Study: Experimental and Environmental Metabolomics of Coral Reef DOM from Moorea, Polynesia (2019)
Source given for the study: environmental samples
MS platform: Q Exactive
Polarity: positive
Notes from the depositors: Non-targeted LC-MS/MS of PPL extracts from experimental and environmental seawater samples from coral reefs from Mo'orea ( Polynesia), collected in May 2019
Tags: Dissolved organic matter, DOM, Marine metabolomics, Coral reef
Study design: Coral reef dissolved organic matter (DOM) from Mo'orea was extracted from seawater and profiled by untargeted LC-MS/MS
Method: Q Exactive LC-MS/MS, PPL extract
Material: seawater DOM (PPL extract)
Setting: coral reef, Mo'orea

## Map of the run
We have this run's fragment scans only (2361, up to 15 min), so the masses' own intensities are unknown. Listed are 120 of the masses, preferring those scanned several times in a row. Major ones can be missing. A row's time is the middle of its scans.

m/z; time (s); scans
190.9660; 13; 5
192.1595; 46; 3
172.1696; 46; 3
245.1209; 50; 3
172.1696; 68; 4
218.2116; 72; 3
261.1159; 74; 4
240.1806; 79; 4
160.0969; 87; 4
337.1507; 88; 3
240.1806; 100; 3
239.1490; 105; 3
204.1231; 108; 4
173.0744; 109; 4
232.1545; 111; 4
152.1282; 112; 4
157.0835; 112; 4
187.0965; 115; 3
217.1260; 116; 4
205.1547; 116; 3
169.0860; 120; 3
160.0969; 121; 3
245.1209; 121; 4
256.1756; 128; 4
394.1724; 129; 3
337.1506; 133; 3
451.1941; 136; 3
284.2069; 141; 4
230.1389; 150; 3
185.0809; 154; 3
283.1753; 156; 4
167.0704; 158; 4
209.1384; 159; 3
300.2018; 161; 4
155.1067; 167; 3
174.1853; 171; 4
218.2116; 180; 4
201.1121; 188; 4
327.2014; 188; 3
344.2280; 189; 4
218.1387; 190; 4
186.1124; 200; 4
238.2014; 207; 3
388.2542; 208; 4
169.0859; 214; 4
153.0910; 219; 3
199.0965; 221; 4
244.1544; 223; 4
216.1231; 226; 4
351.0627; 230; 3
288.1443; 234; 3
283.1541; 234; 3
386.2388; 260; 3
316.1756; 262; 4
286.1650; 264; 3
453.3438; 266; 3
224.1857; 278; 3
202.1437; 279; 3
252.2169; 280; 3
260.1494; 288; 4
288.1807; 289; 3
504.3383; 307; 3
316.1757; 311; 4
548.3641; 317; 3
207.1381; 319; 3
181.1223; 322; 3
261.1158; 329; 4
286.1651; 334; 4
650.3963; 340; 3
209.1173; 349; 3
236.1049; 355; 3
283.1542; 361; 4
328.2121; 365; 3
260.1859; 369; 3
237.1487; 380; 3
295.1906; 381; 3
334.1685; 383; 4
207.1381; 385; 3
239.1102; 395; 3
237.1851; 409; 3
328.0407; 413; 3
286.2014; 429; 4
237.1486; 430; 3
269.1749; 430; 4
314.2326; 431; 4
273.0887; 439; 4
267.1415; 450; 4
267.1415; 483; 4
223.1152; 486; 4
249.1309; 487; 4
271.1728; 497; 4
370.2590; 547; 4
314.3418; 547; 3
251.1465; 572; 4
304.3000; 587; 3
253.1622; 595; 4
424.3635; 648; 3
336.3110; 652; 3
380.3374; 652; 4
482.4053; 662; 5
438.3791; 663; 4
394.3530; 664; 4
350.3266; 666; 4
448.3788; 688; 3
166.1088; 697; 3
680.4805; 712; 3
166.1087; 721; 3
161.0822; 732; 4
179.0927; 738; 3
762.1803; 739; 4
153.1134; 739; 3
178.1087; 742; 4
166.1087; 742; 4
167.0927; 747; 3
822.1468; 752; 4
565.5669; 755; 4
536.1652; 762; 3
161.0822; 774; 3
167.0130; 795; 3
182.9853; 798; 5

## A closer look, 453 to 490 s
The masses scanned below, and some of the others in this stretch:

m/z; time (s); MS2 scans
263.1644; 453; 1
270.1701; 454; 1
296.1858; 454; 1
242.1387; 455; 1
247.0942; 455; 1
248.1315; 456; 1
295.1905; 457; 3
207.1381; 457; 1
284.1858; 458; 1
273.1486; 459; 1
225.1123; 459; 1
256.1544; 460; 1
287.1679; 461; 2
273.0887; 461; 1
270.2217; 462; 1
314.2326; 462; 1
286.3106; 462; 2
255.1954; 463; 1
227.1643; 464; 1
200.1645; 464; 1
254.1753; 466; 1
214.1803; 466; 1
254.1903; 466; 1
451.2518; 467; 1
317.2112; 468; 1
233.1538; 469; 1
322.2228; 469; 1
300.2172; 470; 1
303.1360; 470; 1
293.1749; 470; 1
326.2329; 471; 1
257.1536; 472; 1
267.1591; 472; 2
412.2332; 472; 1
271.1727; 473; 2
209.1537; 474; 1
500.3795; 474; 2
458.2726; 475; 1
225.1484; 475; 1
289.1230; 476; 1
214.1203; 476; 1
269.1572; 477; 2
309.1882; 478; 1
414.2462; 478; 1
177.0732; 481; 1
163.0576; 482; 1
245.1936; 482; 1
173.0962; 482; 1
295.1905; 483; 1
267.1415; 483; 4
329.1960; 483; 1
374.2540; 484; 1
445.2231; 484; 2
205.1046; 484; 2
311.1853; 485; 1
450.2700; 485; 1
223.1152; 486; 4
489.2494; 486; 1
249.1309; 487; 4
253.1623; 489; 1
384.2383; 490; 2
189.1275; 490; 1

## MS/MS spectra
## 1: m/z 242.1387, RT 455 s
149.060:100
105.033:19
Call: Tentatively 2-(2-methoxyethoxy)ethyl benzoate, COCCOCCOC(=O)c1ccccc1 (C12H16O4, [M+NH4]+). Confidence 0.69.
Chance of each structure for C12H16O4 [M+NH4]+:
- 2-(2-methoxyethoxy)ethyl benzoate, COCCOCCOC(=O)c1ccccc1 0.69
- other 0.31
Peaks:
- 105.033 C7H5O+
- 149.060 C9H9O2+

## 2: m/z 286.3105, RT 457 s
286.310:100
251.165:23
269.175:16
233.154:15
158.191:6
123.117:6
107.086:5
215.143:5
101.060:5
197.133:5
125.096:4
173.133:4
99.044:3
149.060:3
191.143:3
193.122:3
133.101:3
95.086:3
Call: The ion is C18H40NO+. This scan alone may not settle the call.

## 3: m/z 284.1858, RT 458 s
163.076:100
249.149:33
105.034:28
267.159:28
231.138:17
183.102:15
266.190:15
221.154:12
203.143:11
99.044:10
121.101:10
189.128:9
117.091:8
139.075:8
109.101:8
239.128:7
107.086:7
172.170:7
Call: Ion C15H26NO4+, likely [M+NH4]+ of C15H22O4; structure open. Confidence 0.96.
Peaks:
- 99.044 C5H7O2+
- 105.034 C7H5O+
- 107.086 C8H11+
- 109.101 C8H13+
- 117.091 C6H13O2+
- 121.101 C9H13+
- 139.075 C8H11O2+
- 172.170 C10H22NO+
- 183.102 C10H15O3+
- 189.128 C13H17O+
- 203.143 C14H19O+
- 221.154 C14H21O2+
- 231.138 C15H19O2+
- 239.128 C13H19O4+
- 249.149 C15H21O3+
- 267.159 C15H23O4+

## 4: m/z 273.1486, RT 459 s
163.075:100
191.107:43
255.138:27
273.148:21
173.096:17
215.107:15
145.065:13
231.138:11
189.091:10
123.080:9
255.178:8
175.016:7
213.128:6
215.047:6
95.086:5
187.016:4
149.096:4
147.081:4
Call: The ion is C17H21O3+. Confidence 1.00.
Peaks:
- 95.086 C7H11+
- 123.080 C8H11O+
- 145.065 C10H9O+
- 147.081 C10H11O+
- 149.096 C10H13O+
- 163.075 C10H11O2+
- 173.096 C12H13O+
- 189.091 C12H13O2+
- 191.107 C12H15O2+
- 213.128 C15H17O+
- 215.107 C14H15O2+
- 231.138 C15H19O2+
- 255.138 C17H19O2+
- 273.148 C17H21O3+ precursor

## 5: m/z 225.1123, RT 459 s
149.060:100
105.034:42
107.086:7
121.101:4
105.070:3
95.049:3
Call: Comes out with scan 1, and together they fit one molecule, C12H16O4, as [M+NH4]+ there and [M+H]+ here. So this ion is probably C12H17O4+.
Chance of each structure for C12H16O4 [M+H]+:
- 2-(2-methoxyethoxy)ethyl benzoate, COCCOCCOC(=O)c1ccccc1 0.48
- other 0.52
Peaks:
- 105.034 C7H5O+
- 107.086 C8H11+
- 149.060 C9H9O2+

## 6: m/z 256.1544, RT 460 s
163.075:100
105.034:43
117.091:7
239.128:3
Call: The ion is C13H22NO4+. Confidence 1.00. Likely class: Benzene and substituted derivatives.
Peaks:
- 105.034 C7H5O+
- 117.091 C6H13O2+
- 163.075 C10H11O2+

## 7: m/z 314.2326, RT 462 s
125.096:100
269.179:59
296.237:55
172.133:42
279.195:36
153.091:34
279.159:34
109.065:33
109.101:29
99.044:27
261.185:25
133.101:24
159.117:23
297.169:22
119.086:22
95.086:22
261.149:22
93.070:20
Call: The ion is C17H32NO4+. Confidence 0.98.
Peaks:
- 93.070 C7H9+
- 95.086 C7H11+
- 99.044 C5H7O2+
- 109.065 C7H9O+
- 109.101 C8H13+
- 119.086 C9H11+
- 125.096 C8H13O+
- 133.101 C10H13+
- 153.091 C9H13O2+
- 159.117 C12H15+
- 172.133 C9H18NO2+
- 261.185 C17H25O2+
- 279.195 C17H27O3+

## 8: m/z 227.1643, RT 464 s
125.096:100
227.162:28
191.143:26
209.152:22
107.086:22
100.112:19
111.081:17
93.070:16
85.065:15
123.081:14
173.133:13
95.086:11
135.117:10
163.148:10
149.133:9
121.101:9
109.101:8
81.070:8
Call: The ion is C13H23O3+. Confidence 1.00.
Peaks:
- 81.070 C6H9+
- 85.065 C5H9O+
- 93.070 C7H9+
- 95.086 C7H11+
- 107.086 C8H11+
- 109.101 C8H13+
- 111.081 C7H11O+
- 121.101 C9H13+
- 123.081 C8H11O+
- 125.096 C8H13O+
- 135.117 C10H15+
- 149.133 C11H17+
- 163.148 C12H19+
- 173.133 C13H17+
- 191.143 C13H19O+
- 227.162 C13H23O3+ precursor

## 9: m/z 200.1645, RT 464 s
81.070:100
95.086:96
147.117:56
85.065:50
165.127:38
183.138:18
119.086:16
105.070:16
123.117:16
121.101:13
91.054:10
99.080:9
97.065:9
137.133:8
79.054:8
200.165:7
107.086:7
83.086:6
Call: The ion is C11H22NO2+. Confidence 0.96.
Peaks:
- 79.054 C6H7+
- 81.070 C6H9+
- 83.086 C6H11+
- 85.065 C5H9O+
- 91.054 C7H7+
- 95.086 C7H11+
- 97.065 C6H9O+
- 99.080 C6H11O+
- 105.070 C8H9+
- 107.086 C8H11+
- 119.086 C9H11+
- 121.101 C9H13+
- 123.117 C9H15+
- 137.133 C10H17+
- 147.117 C11H15+
- 165.127 C11H17O+
- 183.138 C11H19O2+
- 200.165 C11H22NO2+ precursor

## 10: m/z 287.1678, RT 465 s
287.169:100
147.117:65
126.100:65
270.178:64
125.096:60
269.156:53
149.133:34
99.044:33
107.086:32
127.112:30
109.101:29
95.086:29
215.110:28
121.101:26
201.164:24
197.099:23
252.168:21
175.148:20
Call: Precursor loses H2O to 269.156. Small ions: 149.133 C11H17+, 127.112 C8H15O+, 125.096 C8H13O+, 121.101 C9H13+, 109.101 C8H13+, 107.086 C8H11+, 99.044 C5H7O2+, 95.086 C7H11+. No formula scored well. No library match.

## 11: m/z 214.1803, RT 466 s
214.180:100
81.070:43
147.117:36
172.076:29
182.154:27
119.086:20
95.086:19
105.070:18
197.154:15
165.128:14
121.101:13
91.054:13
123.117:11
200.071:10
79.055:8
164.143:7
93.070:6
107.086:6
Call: Ion C12H24NO2+, likely [M+H]+ of C12H23NO2; structure open. Confidence 0.96.
Peaks:
- 79.055 C6H7+
- 81.070 C6H9+
- 91.054 C7H7+
- 93.070 C7H9+
- 95.086 C7H11+
- 105.070 C8H9+
- 107.086 C8H11+
- 119.086 C9H11+
- 121.101 C9H13+
- 123.117 C9H15+
- 147.117 C11H15+
- 164.143 C11H18N+
- 165.128 C11H17O+
- 182.154 C11H20NO+
- 197.154 C12H21O2+
- 214.180 C12H24NO2+ precursor

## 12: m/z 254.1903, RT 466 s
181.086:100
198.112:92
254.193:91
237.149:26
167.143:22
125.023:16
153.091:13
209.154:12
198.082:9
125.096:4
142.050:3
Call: No formula scored well. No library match.

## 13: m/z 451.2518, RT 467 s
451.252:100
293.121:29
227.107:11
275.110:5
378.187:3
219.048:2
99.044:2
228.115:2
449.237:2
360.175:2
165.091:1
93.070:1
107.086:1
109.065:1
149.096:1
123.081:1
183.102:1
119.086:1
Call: Tentative formulas, best first: C25H39O5S+ 0.76. The first would be C25H38O5S as [M+H]+. Assuming C25H39O5S+: fragment formulas: 293.121 C16H21O3S+, 275.110 C16H19O2S+, 227.107 C15H15O2+, 219.048 C12H11O2S+, 165.091 C10H13O2+, 99.044 C5H7O2+. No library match.

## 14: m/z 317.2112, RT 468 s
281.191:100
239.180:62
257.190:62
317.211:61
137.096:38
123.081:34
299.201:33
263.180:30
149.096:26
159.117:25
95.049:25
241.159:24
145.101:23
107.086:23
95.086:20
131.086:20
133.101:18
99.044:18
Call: Ion C20H29O3+, likely [M+H]+ of C20H28O3; structure open. Confidence 0.78.
Peaks:
- 95.049 C6H7O+
- 95.086 C7H11+
- 99.044 C5H7O2+
- 107.086 C8H11+
- 123.081 C8H11O+
- 131.086 C10H11+
- 133.101 C10H13+
- 137.096 C9H13O+
- 145.101 C11H13+
- 149.096 C10H13O+
- 159.117 C12H15+
- 239.180 C18H23+
- 241.159 C17H21O+
- 257.190 C18H25O+
- 263.180 C20H23+
- 281.191 C20H25O+
- 299.201 C20H27O2+
- 317.211 C20H29O3+ precursor

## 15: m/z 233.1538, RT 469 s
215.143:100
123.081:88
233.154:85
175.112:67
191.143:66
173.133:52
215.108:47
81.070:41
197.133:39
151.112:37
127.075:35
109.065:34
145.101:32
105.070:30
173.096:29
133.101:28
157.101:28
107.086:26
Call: The ion is C15H21O2+. Confidence 1.00.
Peaks:
- 81.070 C6H9+
- 105.070 C8H9+
- 107.086 C8H11+
- 109.065 C7H9O+
- 123.081 C8H11O+
- 127.075 C7H11O2+
- 133.101 C10H13+
- 145.101 C11H13+
- 151.112 C10H15O+
- 157.101 C12H13+
- 173.096 C12H13O+
- 173.133 C13H17+
- 175.112 C12H15O+
- 191.143 C13H19O+
- 197.133 C15H17+
- 215.143 C15H19O+
- 233.154 C15H21O2+ precursor

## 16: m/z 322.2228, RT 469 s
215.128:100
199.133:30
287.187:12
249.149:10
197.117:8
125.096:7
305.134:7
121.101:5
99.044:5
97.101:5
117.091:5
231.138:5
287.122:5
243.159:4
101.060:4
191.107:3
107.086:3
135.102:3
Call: The ion is C15H32NO6+. Some main peaks are unassigned, so the spectrum may be mixed.

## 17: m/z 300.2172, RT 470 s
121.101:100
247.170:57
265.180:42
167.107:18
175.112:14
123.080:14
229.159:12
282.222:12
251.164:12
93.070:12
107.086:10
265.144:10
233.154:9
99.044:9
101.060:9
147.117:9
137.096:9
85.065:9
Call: Ion C16H30NO4+, likely [M+NH4]+ of C16H26O4; structure open. Confidence 0.98.
Peaks:
- 85.065 C5H9O+
- 93.070 C7H9+
- 99.044 C5H7O2+
- 101.060 C5H9O2+
- 107.086 C8H11+
- 121.101 C9H13+
- 123.080 C8H11O+
- 137.096 C9H13O+
- 147.117 C11H15+
- 167.107 C10H15O2+
- 229.159 C16H21O+
- 233.154 C15H21O2+
- 247.170 C16H23O2+
- 251.164 C15H23O3+
- 265.180 C16H25O3+

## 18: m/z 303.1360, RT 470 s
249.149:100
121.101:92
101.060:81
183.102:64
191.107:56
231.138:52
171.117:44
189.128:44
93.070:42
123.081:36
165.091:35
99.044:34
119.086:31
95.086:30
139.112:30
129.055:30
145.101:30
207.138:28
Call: Best ion formula, uncertain: C16H24KO3+. This ion alone may not settle the call. Confidence 0.62.
Peaks:
- 93.070 C7H9+
- 95.086 C7H11+
- 99.044 C5H7O2+
- 101.060 C5H9O2+
- 119.086 C9H11+
- 121.101 C9H13+
- 123.081 C8H11O+
- 129.055 C6H9O3+
- 139.112 C9H15O+
- 145.101 C11H13+
- 165.091 C10H13O2+
- 171.117 C13H15+
- 183.102 C10H15O3+
- 189.128 C13H17O+
- 191.107 C12H15O2+
- 207.138 C13H19O2+
- 231.138 C15H19O2+
- 249.149 C15H21O3+

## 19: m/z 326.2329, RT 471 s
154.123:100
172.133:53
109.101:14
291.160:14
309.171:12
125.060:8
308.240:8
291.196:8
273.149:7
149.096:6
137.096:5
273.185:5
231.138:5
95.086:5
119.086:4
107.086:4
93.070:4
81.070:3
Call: The ion is C18H32NO4+. Confidence 1.00.
Peaks:
- 95.086 C7H11+
- 107.086 C8H11+
- 109.101 C8H13+
- 119.086 C9H11+
- 125.060 C7H9O2+
- 137.096 C9H13O+
- 149.096 C10H13O+
- 154.123 C9H16NO+
- 172.133 C9H18NO2+
- 231.138 C15H19O2+
- 273.185 C18H25O2+
- 291.196 C18H27O3+

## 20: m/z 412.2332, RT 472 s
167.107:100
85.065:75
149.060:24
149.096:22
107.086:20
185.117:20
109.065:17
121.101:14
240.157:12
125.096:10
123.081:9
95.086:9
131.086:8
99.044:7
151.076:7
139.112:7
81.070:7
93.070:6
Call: Ion C21H34NO7+, likely [M+NH4]+ of C21H30O7; structure open. Confidence 0.86.
Peaks:
- 81.070 C6H9+
- 85.065 C5H9O+
- 93.070 C7H9+
- 95.086 C7H11+
- 99.044 C5H7O2+
- 107.086 C8H11+
- 109.065 C7H9O+
- 121.101 C9H13+
- 123.081 C8H11O+
- 125.096 C8H13O+
- 131.086 C10H11+
- 139.112 C9H15O+
- 149.060 C9H9O2+
- 149.096 C10H13O+
- 151.076 C9H11O2+
- 167.107 C10H15O2+
- 185.117 C10H17O3+

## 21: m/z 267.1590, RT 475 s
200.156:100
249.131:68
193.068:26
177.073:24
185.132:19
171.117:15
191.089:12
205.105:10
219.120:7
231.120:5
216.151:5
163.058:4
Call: The ion is C15H23O4+. This ion alone may not settle the call.

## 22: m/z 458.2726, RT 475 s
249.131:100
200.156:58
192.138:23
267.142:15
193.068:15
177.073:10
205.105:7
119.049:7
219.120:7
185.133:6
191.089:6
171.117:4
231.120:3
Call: Best ion formula, uncertain: C27H40NO3S+. Confidence 0.73.
Peaks:
- 119.049 C8H7O+
- 171.117 C13H15+
- 177.073 C11H13S+
- 185.133 C14H17+
- 191.089 C12H15S+
- 192.138 C12H18NO+
- 193.068 C11H13OS+
- 200.156 C15H20+•
- 205.105 C13H17S+
- 219.120 C14H19S+
- 249.131 C15H21OS+
- 267.142 C15H23O2S+

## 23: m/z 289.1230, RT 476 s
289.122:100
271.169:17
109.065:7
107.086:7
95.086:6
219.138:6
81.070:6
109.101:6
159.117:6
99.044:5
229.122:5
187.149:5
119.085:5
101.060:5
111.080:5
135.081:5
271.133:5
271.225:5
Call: Small ions: 135.081 C9H11O+, 119.085 C9H11+, 111.080 C7H11O+, 109.101 C8H13+, 109.065 C7H9O+, 107.086 C8H11+, 101.060 C5H9O2+, 99.044 C5H7O2+, 95.086 C7H11+, 81.070 C6H9+. No formula scored well. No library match.

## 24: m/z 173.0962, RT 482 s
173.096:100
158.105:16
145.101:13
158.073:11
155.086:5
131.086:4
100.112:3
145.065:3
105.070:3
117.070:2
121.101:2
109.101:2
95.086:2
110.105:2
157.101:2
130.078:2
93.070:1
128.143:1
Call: The ion is C12H13O+. Confidence 0.95.
Peaks:
- 93.070 C7H9+
- 105.070 C8H9+
- 117.070 C9H9+
- 130.078 C10H10+•
- 131.086 C10H11+
- 145.065 C10H9O+
- 145.101 C11H13+
- 155.086 C12H11+
- 158.073 C11H10O+•
- 173.096 C12H13O+ precursor

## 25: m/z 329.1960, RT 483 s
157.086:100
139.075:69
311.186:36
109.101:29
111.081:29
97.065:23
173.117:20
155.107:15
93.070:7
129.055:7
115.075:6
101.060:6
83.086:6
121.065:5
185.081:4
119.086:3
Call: The ion is C17H29O6+. Confidence 1.00.
Peaks:
- 83.086 C6H11+
- 93.070 C7H9+
- 97.065 C6H9O+
- 101.060 C5H9O2+
- 109.101 C8H13+
- 111.081 C7H11O+
- 115.075 C6H11O2+
- 121.065 C8H9O+
- 129.055 C6H9O3+
- 139.075 C8H11O2+
- 155.107 C9H15O2+
- 157.086 C8H13O3+
- 173.117 C9H17O3+
- 311.186 C17H27O5+

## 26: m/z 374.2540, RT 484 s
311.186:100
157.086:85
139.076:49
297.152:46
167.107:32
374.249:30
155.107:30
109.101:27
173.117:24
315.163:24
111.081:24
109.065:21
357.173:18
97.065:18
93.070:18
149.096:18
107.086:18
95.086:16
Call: Ion C19H36NO6+, likely [M+NH4]+ of C19H32O6; structure open. Confidence 0.92.
Peaks:
- 93.070 C7H9+
- 95.086 C7H11+
- 97.065 C6H9O+
- 107.086 C8H11+
- 109.065 C7H9O+
- 109.101 C8H13+
- 111.081 C7H11O+
- 139.076 C8H11O2+
- 149.096 C10H13O+
- 155.107 C9H15O2+
- 157.086 C8H13O3+
- 167.107 C10H15O2+
- 173.117 C9H17O3+
- 311.186 C17H27O5+

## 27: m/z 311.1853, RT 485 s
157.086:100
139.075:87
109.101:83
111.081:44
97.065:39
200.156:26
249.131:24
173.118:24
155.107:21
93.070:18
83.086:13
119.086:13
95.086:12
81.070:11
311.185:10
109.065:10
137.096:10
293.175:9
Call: The ion is C17H27O5+. Confidence 0.99.
Peaks:
- 81.070 C6H9+
- 83.086 C6H11+
- 93.070 C7H9+
- 95.086 C7H11+
- 97.065 C6H9O+
- 109.065 C7H9O+
- 109.101 C8H13+
- 111.081 C7H11O+
- 119.086 C9H11+
- 137.096 C9H13O+
- 139.075 C8H11O2+
- 155.107 C9H15O2+
- 157.086 C8H13O3+
- 173.118 C9H17O3+
- 200.156 C15H20+•
- 293.175 C17H25O4+
- 311.185 C17H27O5+ precursor

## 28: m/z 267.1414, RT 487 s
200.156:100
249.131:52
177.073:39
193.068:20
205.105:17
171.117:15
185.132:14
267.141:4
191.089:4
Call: The ion is C15H23O2S+. Confidence 0.97.
Peaks:
- 171.117 C13H15+
- 177.073 C11H13S+
- 185.132 C14H17+
- 193.068 C11H13OS+
- 200.156 C15H20+•
- 205.105 C13H17S+
- 249.131 C15H21OS+
- 267.141 C15H23O2S+ precursor

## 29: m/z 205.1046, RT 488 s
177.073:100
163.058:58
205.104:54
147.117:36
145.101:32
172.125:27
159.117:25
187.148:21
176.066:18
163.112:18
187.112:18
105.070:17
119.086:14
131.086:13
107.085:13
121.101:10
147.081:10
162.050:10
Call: The ion is C13H17S+. Confidence 0.99.
Peaks:
- 105.070 C8H9+
- 107.085 C8H11+
- 119.086 C9H11+
- 121.101 C9H13+
- 131.086 C10H11+
- 145.101 C11H13+
- 147.117 C11H15+
- 159.117 C12H15+
- 163.058 C10H11S+
- 172.125 C13H16+•
- 176.066 C11H12S+•
- 177.073 C11H13S+
- 205.104 C13H17S+ precursor

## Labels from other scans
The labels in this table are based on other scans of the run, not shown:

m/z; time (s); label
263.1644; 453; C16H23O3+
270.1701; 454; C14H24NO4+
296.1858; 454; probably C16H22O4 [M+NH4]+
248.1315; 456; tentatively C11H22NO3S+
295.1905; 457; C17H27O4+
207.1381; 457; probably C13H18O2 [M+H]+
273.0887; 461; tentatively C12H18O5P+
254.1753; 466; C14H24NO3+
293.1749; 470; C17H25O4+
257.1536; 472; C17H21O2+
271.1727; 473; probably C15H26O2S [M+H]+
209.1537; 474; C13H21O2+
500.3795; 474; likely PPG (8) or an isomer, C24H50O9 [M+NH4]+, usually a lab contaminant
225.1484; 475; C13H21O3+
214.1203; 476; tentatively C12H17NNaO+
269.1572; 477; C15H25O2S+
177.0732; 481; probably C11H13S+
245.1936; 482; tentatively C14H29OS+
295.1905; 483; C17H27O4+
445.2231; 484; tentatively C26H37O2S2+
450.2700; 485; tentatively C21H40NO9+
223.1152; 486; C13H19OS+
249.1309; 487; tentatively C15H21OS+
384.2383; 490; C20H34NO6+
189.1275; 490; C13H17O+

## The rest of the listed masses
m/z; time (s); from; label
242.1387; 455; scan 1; tentatively 2-(2-methoxyethoxy)ethyl benzoate, C12H16O4 [M+NH4]+, usually a lab contaminant
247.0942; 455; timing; probably [M+Na]+ of the molecule that gives 242.1387 (tentatively 2-(2-methoxyethoxy)ethyl benzoate), usually a lab contaminant
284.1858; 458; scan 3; probably C15H22O4 [M+NH4]+
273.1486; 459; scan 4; C17H21O3+
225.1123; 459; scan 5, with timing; probably [M+H]+ of the molecule that gives 242.1387 (tentatively 2-(2-methoxyethoxy)ethyl benzoate), usually a lab contaminant
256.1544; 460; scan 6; C13H22NO4+
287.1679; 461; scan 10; unknown
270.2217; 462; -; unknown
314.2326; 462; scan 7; C17H32NO4+
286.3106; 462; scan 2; probably C18H40NO+
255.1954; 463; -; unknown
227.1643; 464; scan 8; C13H23O3+
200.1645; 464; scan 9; C11H22NO2+
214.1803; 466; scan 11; probably C12H23NO2 [M+H]+
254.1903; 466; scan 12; unknown
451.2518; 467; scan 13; unknown
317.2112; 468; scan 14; probably C20H28O3 [M+H]+
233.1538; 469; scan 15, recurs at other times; C15H21O2+ (perhaps background, or a peak's tail)
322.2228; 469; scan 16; probably C15H32NO6+ (the spectrum may be mixed)
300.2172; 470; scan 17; probably C16H26O4 [M+NH4]+
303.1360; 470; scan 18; tentatively C16H24KO3+
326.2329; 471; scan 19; C18H32NO4+
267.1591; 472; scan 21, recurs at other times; probably C15H23O4+ (perhaps background, or a peak's tail)
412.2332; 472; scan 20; probably C21H30O7 [M+NH4]+
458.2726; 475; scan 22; tentatively C27H40NO3S+
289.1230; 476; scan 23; unknown
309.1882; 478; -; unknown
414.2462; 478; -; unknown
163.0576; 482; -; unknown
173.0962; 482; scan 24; C12H13O+
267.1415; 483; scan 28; C15H23O2S+
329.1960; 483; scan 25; C17H29O6+
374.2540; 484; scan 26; probably C19H32O6 [M+NH4]+
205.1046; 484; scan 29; C13H17S+
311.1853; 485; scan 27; C17H27O5+
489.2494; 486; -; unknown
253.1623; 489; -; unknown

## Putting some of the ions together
- At 455 s, 3 masses probably come from one molecule, tentatively 2-(2-methoxyethoxy)ethyl benzoate (C12H16O4), usually a lab contaminant: 242.1387 [M+NH4]+, 225.1123 [M+H]+ and 247.0942 [M+Na]+.